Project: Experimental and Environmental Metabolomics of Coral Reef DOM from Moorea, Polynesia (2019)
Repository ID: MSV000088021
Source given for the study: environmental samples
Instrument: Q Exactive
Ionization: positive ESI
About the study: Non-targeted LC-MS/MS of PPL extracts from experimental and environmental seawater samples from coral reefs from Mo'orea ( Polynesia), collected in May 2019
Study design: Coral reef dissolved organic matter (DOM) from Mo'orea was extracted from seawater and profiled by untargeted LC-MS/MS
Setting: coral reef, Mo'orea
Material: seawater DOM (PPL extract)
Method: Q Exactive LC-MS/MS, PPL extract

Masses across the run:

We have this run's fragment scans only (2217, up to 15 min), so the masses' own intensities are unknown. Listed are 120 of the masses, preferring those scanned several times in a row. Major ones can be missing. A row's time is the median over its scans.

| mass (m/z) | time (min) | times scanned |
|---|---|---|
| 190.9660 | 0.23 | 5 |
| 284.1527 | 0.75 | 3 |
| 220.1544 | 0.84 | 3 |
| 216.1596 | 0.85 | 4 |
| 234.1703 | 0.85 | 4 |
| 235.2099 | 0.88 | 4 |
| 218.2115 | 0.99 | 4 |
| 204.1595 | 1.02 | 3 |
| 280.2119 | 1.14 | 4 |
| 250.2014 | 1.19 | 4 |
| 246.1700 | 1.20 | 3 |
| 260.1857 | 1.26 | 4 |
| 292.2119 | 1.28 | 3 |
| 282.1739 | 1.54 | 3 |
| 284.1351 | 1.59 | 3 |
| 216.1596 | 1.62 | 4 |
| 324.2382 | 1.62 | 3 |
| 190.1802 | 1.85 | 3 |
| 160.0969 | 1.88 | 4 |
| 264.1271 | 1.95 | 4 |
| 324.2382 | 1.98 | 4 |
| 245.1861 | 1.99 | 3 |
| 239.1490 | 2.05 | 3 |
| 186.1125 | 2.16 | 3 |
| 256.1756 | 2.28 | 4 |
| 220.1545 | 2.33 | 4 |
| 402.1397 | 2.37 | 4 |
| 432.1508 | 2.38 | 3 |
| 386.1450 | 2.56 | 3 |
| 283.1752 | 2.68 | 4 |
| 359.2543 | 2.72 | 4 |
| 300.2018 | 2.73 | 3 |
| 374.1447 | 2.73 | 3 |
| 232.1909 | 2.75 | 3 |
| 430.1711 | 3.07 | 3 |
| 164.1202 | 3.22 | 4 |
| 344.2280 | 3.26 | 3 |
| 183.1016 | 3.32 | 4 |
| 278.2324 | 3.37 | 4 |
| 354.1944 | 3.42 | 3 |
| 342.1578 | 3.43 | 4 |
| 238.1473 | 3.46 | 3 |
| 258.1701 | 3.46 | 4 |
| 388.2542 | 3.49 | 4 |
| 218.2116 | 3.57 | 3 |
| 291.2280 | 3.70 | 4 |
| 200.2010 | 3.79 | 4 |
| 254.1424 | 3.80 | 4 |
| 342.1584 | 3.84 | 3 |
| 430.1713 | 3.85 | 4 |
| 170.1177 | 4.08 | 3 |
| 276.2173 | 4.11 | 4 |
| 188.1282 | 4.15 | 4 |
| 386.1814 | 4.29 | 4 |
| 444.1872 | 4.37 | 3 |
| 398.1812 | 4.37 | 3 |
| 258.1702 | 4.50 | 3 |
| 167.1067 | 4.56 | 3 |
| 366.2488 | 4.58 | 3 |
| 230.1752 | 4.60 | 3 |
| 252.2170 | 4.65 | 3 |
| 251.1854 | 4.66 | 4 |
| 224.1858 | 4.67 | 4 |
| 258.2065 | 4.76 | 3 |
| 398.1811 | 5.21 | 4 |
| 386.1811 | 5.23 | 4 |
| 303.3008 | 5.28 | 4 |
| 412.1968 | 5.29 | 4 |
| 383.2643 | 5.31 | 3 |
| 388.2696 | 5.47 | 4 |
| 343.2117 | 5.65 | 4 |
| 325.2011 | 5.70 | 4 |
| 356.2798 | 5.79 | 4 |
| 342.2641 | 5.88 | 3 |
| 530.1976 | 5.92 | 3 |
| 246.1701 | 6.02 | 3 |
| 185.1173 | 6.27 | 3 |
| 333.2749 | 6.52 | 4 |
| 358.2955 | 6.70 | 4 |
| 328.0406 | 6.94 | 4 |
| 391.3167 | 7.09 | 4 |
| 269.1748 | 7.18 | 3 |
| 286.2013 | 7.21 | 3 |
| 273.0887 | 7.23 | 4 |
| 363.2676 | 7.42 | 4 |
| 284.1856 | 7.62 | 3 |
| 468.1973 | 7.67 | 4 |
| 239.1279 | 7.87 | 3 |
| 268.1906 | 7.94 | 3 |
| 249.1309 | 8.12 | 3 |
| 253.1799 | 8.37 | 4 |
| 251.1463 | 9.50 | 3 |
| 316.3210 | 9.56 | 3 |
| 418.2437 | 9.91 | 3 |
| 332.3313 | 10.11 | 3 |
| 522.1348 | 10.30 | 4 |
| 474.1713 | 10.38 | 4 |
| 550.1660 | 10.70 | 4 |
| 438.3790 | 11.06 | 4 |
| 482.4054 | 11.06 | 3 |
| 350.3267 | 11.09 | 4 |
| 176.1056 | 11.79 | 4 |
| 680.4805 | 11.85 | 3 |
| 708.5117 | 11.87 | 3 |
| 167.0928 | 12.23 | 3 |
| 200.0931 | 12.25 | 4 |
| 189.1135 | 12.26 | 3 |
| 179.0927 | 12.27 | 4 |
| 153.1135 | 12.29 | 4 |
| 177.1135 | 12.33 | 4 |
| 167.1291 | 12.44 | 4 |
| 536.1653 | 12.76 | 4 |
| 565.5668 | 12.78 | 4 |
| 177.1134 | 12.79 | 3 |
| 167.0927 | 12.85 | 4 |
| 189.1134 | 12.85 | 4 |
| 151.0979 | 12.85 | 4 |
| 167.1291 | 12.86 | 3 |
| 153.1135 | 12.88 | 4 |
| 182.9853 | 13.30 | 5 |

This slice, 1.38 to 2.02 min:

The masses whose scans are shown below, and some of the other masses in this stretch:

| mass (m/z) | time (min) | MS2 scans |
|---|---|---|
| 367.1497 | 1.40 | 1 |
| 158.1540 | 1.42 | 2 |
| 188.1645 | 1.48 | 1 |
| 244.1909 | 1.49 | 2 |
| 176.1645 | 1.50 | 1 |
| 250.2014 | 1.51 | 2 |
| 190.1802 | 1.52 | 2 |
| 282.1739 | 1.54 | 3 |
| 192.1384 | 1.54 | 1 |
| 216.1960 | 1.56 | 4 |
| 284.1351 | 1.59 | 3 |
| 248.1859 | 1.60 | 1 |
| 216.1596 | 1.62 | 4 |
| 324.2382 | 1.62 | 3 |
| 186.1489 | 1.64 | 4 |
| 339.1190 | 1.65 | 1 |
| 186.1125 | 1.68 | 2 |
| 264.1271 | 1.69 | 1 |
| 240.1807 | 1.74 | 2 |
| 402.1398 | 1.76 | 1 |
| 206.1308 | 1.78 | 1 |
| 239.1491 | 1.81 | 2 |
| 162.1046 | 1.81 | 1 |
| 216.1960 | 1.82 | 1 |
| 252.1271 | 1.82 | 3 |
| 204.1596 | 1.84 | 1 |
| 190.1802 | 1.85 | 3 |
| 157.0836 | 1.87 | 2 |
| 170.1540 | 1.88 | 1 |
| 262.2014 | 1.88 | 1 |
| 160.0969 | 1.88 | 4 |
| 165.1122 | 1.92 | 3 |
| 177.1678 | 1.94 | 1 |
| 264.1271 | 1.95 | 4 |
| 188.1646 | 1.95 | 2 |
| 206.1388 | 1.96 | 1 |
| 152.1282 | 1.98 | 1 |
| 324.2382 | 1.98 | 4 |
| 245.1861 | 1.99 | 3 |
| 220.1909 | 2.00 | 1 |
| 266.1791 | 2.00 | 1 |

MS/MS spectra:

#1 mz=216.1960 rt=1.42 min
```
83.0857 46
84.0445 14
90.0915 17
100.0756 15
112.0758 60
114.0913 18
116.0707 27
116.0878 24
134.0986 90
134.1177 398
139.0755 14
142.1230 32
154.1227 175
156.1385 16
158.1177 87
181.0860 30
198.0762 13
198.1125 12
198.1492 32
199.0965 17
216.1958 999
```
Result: Likely formula C12H25NO2 ([M+H]+, ion C12H26NO2+). Estimated probability 0.90.
Peaks: m/z 83.0857 C6H11+; m/z 90.0915 C4H12NO+; m/z 112.0758 C6H10NO+; m/z 114.0913 C6H12NO+; m/z 116.0707 C5H10NO2+; m/z 134.1177 C6H16NO2+ (loss of C6H10); m/z 142.1230 C8H16NO+ (loss of C4H10O); m/z 154.1227 C9H16NO+; m/z 158.1177 C8H16NO2+ (loss of C4H10); m/z 216.1958 precursor

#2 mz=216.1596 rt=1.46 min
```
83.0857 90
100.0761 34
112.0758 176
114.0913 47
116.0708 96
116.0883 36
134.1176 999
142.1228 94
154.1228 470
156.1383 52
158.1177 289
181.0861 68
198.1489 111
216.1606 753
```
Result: The ion is C11H22NO3+. Estimated probability 0.99.
Peaks: m/z 83.0857 C6H11+; m/z 112.0758 C6H10NO+; m/z 114.0913 C6H12NO+; m/z 116.0708 C5H10NO2+; m/z 134.1176 C6H16NO2+ (loss of C5H6O); m/z 142.1228 C8H16NO+ (loss of C3H6O2); m/z 154.1228 C9H16NO+ (loss of C2H6O2); m/z 156.1383 C9H18NO+ (loss of C2H4O2); m/z 158.1177 C8H16NO2+ (loss of C3H6O); m/z 198.1489 C11H20NO2+ (loss of H2O); m/z 216.1606 precursor

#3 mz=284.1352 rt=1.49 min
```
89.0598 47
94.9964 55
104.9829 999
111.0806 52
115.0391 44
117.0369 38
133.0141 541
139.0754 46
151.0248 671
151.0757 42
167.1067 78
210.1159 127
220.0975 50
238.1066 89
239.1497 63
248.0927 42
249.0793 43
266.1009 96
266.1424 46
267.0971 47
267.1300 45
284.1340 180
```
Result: Likely formula C10H18O8 ([M+NH4]+, ion C10H22NO8+). This scan alone may not settle the call. Estimated probability 0.75.
Peaks: m/z 89.0598 C4H9O2+; m/z 104.9829 C2HO5+; m/z 111.0806 C7H11O+; m/z 115.0391 C5H7O3+; m/z 133.0141 C4H5O5+; m/z 139.0754 C8H11O2+; m/z 151.0248 C4H7O6+; m/z 151.0757 C9H11O2+; m/z 284.1340 precursor
Structure candidates for C10H18O8 [M+NH4]+, most likely first: COC(=O)C1(OC)CC(O)C(O)C(C(O)CO)O1 (in silico) 12%; COC1(C(=O)O)CC(O)CC(C(O)C(O)CO)O1 3%; other 85%

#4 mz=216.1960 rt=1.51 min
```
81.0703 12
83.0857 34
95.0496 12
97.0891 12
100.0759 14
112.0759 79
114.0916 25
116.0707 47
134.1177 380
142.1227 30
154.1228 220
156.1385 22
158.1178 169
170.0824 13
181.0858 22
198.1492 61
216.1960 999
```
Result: Likely formula C12H25NO2 ([M+H]+, ion C12H26NO2+). Estimated probability 0.87.
Peaks: m/z 83.0857 C6H11+; m/z 112.0759 C6H10NO+; m/z 114.0916 C6H12NO+; m/z 116.0707 C5H10NO2+; m/z 134.1177 C6H16NO2+ (loss of C6H10); m/z 142.1227 C8H16NO+ (loss of C4H10O); m/z 154.1228 C9H16NO+; m/z 156.1385 C9H18NO+ (loss of C3H8O); m/z 158.1178 C8H16NO2+ (loss of C4H10); m/z 216.1960 precursor

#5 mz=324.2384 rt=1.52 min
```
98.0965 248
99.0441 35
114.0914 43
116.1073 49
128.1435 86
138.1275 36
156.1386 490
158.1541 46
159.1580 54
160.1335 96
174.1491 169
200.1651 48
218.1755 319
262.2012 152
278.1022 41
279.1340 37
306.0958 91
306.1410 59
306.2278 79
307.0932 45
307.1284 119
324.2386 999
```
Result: Likely formula C15H33NO6 ([M+H]+, ion C15H34NO6+). Estimated probability 0.87.
Peaks: m/z 98.0965 C6H12N+; m/z 99.0441 C5H7O2+; m/z 114.0914 C6H12NO+; m/z 116.1073 C6H14NO+; m/z 128.1435 C8H18N+; m/z 138.1275 C9H16N+; m/z 156.1386 C9H18NO+; m/z 158.1541 C9H20NO+; m/z 160.1335 C8H18NO2+; m/z 174.1491 C9H20NO2+; m/z 218.1755 C11H24NO3+; m/z 262.2012 C13H28NO4+ (loss of C2H6O2); m/z 306.2278 C15H32NO5+ (loss of H2O); m/z 324.2386 precursor

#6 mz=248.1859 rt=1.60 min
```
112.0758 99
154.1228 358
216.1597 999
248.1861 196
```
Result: Ion formula probably C12H26NO4+. Estimated probability 0.89.
Peaks: m/z 112.0758 C6H10NO+; m/z 154.1228 C9H16NO+; m/z 216.1597 C11H22NO3+ (loss of CH4O); m/z 248.1861 precursor

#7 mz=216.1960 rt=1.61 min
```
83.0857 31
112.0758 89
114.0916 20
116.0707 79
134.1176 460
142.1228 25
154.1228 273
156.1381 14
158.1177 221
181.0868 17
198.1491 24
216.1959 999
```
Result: Likely formula C12H25NO2 ([M+H]+, ion C12H26NO2+). Estimated probability 0.87.
Peaks: m/z 83.0857 C6H11+; m/z 112.0758 C6H10NO+; m/z 114.0916 C6H12NO+; m/z 116.0707 C5H10NO2+; m/z 134.1176 C6H16NO2+ (loss of C6H10); m/z 142.1228 C8H16NO+ (loss of C4H10O); m/z 154.1228 C9H16NO+; m/z 158.1177 C8H16NO2+ (loss of C4H10); m/z 216.1959 precursor

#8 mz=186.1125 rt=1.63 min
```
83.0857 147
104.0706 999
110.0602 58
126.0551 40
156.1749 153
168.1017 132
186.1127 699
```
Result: The ion is C9H16NO3+. Estimated probability 1.00.
Peaks: m/z 83.0857 C6H11+; m/z 104.0706 C4H10NO2+ (loss of C5H6O); m/z 110.0602 C6H8NO+ (loss of C3H8O2); m/z 126.0551 C6H8NO2+ (loss of C3H8O); m/z 168.1017 C9H14NO2+ (loss of H2O); m/z 186.1127 precursor

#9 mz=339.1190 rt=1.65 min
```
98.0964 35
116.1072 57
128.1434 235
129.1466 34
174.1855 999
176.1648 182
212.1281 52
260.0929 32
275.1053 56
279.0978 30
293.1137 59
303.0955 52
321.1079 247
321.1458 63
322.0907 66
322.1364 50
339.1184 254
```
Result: The ion is C15H19N2O7+. This scan alone may not settle the call. Some main peaks are unassigned, so the spectrum may be mixed.

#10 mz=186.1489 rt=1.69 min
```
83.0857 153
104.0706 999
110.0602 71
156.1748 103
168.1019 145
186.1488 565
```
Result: Likely formula C10H19NO2 ([M+H]+, ion C10H20NO2+). Estimated probability 0.95.
Peaks: m/z 83.0857 C6H11+; m/z 104.0706 C4H10NO2+ (loss of C6H10); m/z 186.1488 precursor

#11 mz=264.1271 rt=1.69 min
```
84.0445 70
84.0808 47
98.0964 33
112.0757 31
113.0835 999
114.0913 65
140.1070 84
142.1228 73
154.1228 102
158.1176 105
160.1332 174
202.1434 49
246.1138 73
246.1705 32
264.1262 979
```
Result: Ranked ion formulas (unconfirmed): C11H22NO4S+ 0.70. The first would be C11H21NO4S as [M+H]+. If C11H22NO4S+: fragments: 202.1434 C10H20NO3+, 160.1332 C8H18NO2+, 158.1176 C8H16NO2+, 154.1228 C9H16NO+, 142.1228 C8H16NO+, 140.1070 C8H14NO+, 114.0913 C6H12NO+, 84.0808 C5H10N+, 84.0445 C4H6NO+. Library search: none.

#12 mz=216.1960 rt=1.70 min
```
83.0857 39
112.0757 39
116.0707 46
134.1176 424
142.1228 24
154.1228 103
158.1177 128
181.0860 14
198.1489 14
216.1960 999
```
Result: Likely formula C12H25NO2 ([M+H]+, ion C12H26NO2+). Estimated probability 0.88.
Peaks: m/z 83.0857 C6H11+; m/z 112.0757 C6H10NO+; m/z 116.0707 C5H10NO2+; m/z 134.1176 C6H16NO2+ (loss of C6H10); m/z 142.1228 C8H16NO+ (loss of C4H10O); m/z 154.1228 C9H16NO+; m/z 158.1177 C8H16NO2+ (loss of C4H10); m/z 216.1960 precursor

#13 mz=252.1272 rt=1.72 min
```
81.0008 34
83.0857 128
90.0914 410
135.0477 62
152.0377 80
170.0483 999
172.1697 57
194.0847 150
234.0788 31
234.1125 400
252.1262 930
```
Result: Small ions: 172.1697 C10H22NO+, 90.0914 C4H12NO+, 83.0857 C6H11+. No formula scored well. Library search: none.

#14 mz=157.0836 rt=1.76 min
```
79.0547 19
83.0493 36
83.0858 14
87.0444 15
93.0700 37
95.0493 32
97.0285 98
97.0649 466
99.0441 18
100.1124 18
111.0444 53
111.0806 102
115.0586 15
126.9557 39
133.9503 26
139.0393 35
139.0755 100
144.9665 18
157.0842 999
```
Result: Likely formula C6H14O3 ([M+Na]+, ion C6H14NaO3+). Another ion of the same compound would help confirm this. Estimated probability 0.86.
Peaks: m/z 79.0547 C6H7+; m/z 83.0493 C5H7O+; m/z 97.0649 C6H9O+; m/z 157.0842 precursor

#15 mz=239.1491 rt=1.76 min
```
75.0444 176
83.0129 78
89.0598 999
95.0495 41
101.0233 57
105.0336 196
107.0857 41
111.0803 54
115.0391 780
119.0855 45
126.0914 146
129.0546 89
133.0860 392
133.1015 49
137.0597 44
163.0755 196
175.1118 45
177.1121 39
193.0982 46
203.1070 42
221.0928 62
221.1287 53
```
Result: [M+H]+ of C10H22O6, probably pentaethylene glycol, OCCOCCOCCOCCOCCO. Estimated probability 0.80. Class: Organooxygen compounds.
Peaks: m/z 75.0444 C3H7O2+; m/z 83.0129 C4H3O2+; m/z 89.0598 C4H9O2+ (piece *CCOCCO); m/z 95.0495 C6H7O+; m/z 101.0233 C4H5O3+; m/z 105.0336 C7H5O+; m/z 107.0857 C8H11+; m/z 111.0803 C7H11O+; m/z 115.0391 C5H7O3+; m/z 119.0855 C9H11+; m/z 129.0546 C6H9O3+; m/z 133.0860 C6H13O3+ (piece *CCOCCOCCO); m/z 137.0597 C8H9O2+
Structure candidates for C10H22O6 [M+H]+, most likely first: pentaethylene glycol, OCCOCCOCCOCCOCCO 80%; other 20%

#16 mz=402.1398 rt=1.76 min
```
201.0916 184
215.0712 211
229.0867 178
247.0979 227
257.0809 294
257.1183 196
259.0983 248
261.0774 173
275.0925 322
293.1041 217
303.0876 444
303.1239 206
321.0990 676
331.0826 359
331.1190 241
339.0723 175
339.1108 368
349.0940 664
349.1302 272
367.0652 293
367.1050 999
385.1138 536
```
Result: The ion is C17H24NO10+. This scan alone may not settle the call.

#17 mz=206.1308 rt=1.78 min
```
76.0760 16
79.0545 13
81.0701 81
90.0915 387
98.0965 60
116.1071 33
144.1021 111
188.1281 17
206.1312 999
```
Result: Small ions: 116.1071 C6H14NO+, 98.0965 C6H12N+, 90.0915 C4H12NO+, 81.0701 C6H9+. No formula scored well. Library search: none.

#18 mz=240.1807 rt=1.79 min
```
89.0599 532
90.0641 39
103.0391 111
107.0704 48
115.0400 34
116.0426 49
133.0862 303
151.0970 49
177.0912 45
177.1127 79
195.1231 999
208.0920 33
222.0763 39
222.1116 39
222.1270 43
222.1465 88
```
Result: Likely formula C10H22O5 ([M+NH4]+, ion C10H26NO5+). Estimated probability 0.92. Class: Organooxygen compounds.
Peaks: m/z 89.0599 C4H9O2+; m/z 103.0391 C4H7O3+; m/z 107.0704 C4H11O3+; m/z 151.0970 C6H15O4+ (loss of C4H11NO); m/z 177.1127 C8H17O4+; m/z 195.1231 C8H19O5+ (loss of C2H7N)
Structure candidates for C10H22O5 [M+NH4]+, most likely first: 3,6,9,12-Tetraoxatetradecan-1-ol, CCOCCOCCOCCOCCO 43%; other 57%

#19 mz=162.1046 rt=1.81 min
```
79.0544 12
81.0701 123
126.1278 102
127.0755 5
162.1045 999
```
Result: Likely formula C8H16ClN ([M+H]+, ion C8H17ClN+). Estimated probability 0.93.
Peaks: m/z 81.0701 C6H9+; m/z 126.1278 C8H16N+ (loss of HCl); m/z 162.1045 precursor
Structure candidates for C8H16ClN [M+H]+, most likely first: 2-chloro-N-ethylcyclohexan-1-amine, CCNC1CCCCC1Cl 14%; 2-chloro-N,N-dimethylcyclohexan-1-amine, CN(C)C1CCCCC1Cl 3%; other 83%

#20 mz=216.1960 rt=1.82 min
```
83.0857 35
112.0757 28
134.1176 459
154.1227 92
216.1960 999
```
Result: The ion is C12H26NO2+. Estimated probability 0.97.
Peaks: m/z 83.0857 C6H11+; m/z 112.0757 C6H10NO+; m/z 134.1176 C6H16NO2+ (loss of C6H10); m/z 154.1227 C9H16NO+; m/z 216.1960 precursor

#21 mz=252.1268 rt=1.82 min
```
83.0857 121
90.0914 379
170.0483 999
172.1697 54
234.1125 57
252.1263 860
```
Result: Ranked ion formulas (unconfirmed): C10H22NO4S+ 0.77. The first would be C10H21NO4S as [M+H]+. If C10H22NO4S+: fragment formulas: 172.1697 C10H22NO+, 170.0483 C4H12NO4S+, 90.0914 C4H12NO+, 83.0857 C6H11+. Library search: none.

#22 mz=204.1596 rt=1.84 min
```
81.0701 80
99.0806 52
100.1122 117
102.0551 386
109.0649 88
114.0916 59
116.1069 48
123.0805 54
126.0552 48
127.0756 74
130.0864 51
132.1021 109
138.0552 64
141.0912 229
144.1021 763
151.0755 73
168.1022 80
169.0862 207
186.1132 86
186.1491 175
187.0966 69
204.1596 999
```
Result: Likely formula C10H21NO3 ([M+H]+, ion C10H22NO3+). Estimated probability 0.90.
Peaks: m/z 81.0701 C6H9+; m/z 99.0806 C6H11O+; m/z 100.1122 C6H14N+; m/z 102.0551 C4H8NO2+; m/z 109.0649 C7H9O+; m/z 114.0916 C6H12NO+ (loss of C4H10O2); m/z 116.1069 C6H14NO+ (loss of C4H8O2); m/z 123.0805 C8H11O+; m/z 127.0756 C7H11O2+; m/z 130.0864 C6H12NO2+ (loss of C4H10O); m/z 132.1021 C6H14NO2+ (loss of C4H8O); m/z 141.0912 C8H13O2+; m/z 144.1021 C7H14NO2+ (loss of C3H8O); m/z 186.1491 C10H20NO2+ (loss of H2O); m/z 204.1596 precursor

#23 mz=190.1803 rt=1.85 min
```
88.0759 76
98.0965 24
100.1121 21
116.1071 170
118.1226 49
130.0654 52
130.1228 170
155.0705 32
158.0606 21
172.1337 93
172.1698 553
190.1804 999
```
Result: The ion is C10H24NO2+. Estimated probability 1.00.
Peaks: m/z 88.0759 C4H10NO+; m/z 98.0965 C6H12N+; m/z 116.1071 C6H14NO+ (loss of C4H10O); m/z 118.1226 C6H16NO+ (loss of C4H8O); m/z 130.1228 C7H16NO+ (loss of C3H8O); m/z 172.1698 C10H22NO+ (loss of H2O); m/z 190.1804 precursor

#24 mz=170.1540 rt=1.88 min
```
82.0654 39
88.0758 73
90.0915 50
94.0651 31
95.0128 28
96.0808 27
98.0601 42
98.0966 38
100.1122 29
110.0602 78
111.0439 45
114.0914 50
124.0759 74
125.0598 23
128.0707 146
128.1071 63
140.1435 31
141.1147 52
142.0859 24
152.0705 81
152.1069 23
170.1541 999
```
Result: Likely formula C10H19NO ([M+H]+, ion C10H20NO+). Estimated probability 0.77.
Peaks: m/z 82.0654 C5H8N+ (loss of C5H12O); m/z 88.0758 C4H10NO+ (loss of C6H10); m/z 90.0915 C4H12NO+ (loss of C6H8); m/z 96.0808 C6H10N+ (loss of C4H10O); m/z 98.0601 C5H8NO+ (loss of C5H12); m/z 98.0966 C6H12N+ (loss of C4H8O); m/z 100.1122 C6H14N+ (loss of C4H6O); m/z 114.0914 C6H12NO+ (loss of C4H8); m/z 128.1071 C7H14NO+ (loss of C3H6); m/z 140.1435 C9H18N+ (loss of CH2O); m/z 170.1541 precursor

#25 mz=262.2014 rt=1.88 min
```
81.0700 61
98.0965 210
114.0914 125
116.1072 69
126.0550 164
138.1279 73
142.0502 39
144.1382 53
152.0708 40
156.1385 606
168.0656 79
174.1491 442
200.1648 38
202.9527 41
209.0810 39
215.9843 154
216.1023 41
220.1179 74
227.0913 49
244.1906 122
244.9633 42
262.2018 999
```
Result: The ion is C13H28NO4+. Estimated probability 0.97.
Peaks: m/z 81.0700 C6H9+; m/z 98.0965 C6H12N+; m/z 114.0914 C6H12NO+; m/z 116.1072 C6H14NO+; m/z 126.0550 C6H8NO2+; m/z 138.1279 C9H16N+; m/z 144.1382 C8H18NO+; m/z 156.1385 C9H18NO+; m/z 174.1491 C9H20NO2+ (loss of C4H8O2); m/z 200.1648 C11H22NO2+ (loss of C2H6O2); m/z 244.1906 C13H26NO3+ (loss of H2O); m/z 262.2018 precursor

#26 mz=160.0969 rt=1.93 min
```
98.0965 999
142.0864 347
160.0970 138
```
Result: Likely formula C7H13NO3 ([M+H]+, ion C7H14NO3+). Estimated probability 0.93.
Peaks: m/z 98.0965 C6H12N+ (loss of CH2O3); m/z 142.0864 C7H12NO2+ (loss of H2O); m/z 160.0970 precursor
Structure candidates for C7H13NO3 [M+H]+, most likely first: 7-amino-3-oxoheptanoic acid, NCCCCC(=O)CC(=O)O 10%; other 90%

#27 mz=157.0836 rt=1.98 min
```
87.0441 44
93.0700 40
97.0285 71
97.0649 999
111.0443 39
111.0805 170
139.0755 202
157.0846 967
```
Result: Likely formula C6H14O3 ([M+Na]+, ion C6H14NaO3+). Another ion of the same compound would help confirm this. Estimated probability 0.92.
Peaks: m/z 87.0441 C4H7O2+; m/z 97.0649 C6H9O+; m/z 157.0846 precursor

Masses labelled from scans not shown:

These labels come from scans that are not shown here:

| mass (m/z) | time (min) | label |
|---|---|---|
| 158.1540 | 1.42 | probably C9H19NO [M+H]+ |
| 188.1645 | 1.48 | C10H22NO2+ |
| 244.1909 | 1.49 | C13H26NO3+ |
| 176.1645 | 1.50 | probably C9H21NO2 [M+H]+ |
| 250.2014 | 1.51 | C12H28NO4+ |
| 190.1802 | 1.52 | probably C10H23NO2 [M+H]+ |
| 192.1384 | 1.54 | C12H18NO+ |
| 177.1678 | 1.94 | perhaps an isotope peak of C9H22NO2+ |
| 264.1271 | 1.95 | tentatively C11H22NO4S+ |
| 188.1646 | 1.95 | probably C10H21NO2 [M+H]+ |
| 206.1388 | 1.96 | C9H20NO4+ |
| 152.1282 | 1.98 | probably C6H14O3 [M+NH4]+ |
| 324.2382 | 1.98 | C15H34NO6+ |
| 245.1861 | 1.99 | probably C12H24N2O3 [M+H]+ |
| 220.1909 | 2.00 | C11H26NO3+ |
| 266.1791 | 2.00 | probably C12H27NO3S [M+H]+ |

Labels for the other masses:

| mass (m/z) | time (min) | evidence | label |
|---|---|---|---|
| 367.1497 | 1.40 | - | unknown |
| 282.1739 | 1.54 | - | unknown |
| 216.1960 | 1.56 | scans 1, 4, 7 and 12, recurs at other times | probably C12H25NO2 [M+H]+ (perhaps background, or a peak's tail) |
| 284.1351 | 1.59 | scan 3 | probably C10H18O8 [M+NH4]+ |
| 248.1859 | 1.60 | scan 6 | tentatively C12H26NO4+ |
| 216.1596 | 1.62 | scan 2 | C11H22NO3+ |
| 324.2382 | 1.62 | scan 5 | probably C15H33NO6 [M+H]+ |
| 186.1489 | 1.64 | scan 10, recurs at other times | probably C10H19NO2 [M+H]+ (perhaps background, or a peak's tail) |
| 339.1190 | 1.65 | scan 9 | probably C15H19N2O7+ (the spectrum may be mixed) |
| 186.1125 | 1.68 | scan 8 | C9H16NO3+ |
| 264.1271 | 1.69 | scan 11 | unknown |
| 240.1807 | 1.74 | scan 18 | probably C10H22O5 [M+NH4]+ |
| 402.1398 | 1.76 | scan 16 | probably C17H24NO10+ |
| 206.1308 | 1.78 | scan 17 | unknown |
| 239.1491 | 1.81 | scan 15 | likely pentaethylene glycol, C10H22O6 [M+H]+, usually a lab contaminant |
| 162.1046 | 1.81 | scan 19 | probably C8H16ClN [M+H]+ |
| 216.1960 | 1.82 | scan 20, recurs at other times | C12H26NO2+ (perhaps background, or a peak's tail) |
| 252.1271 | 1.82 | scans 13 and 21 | unknown |
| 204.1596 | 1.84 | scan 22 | probably C10H21NO3 [M+H]+ |
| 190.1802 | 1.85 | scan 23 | C10H24NO2+ |
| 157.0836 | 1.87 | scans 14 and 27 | probably C6H14O3 [M+Na]+ |
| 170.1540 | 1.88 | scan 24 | probably C10H19NO [M+H]+ |
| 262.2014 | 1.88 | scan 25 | C13H28NO4+ |
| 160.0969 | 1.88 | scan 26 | probably C7H13NO3 [M+H]+ |
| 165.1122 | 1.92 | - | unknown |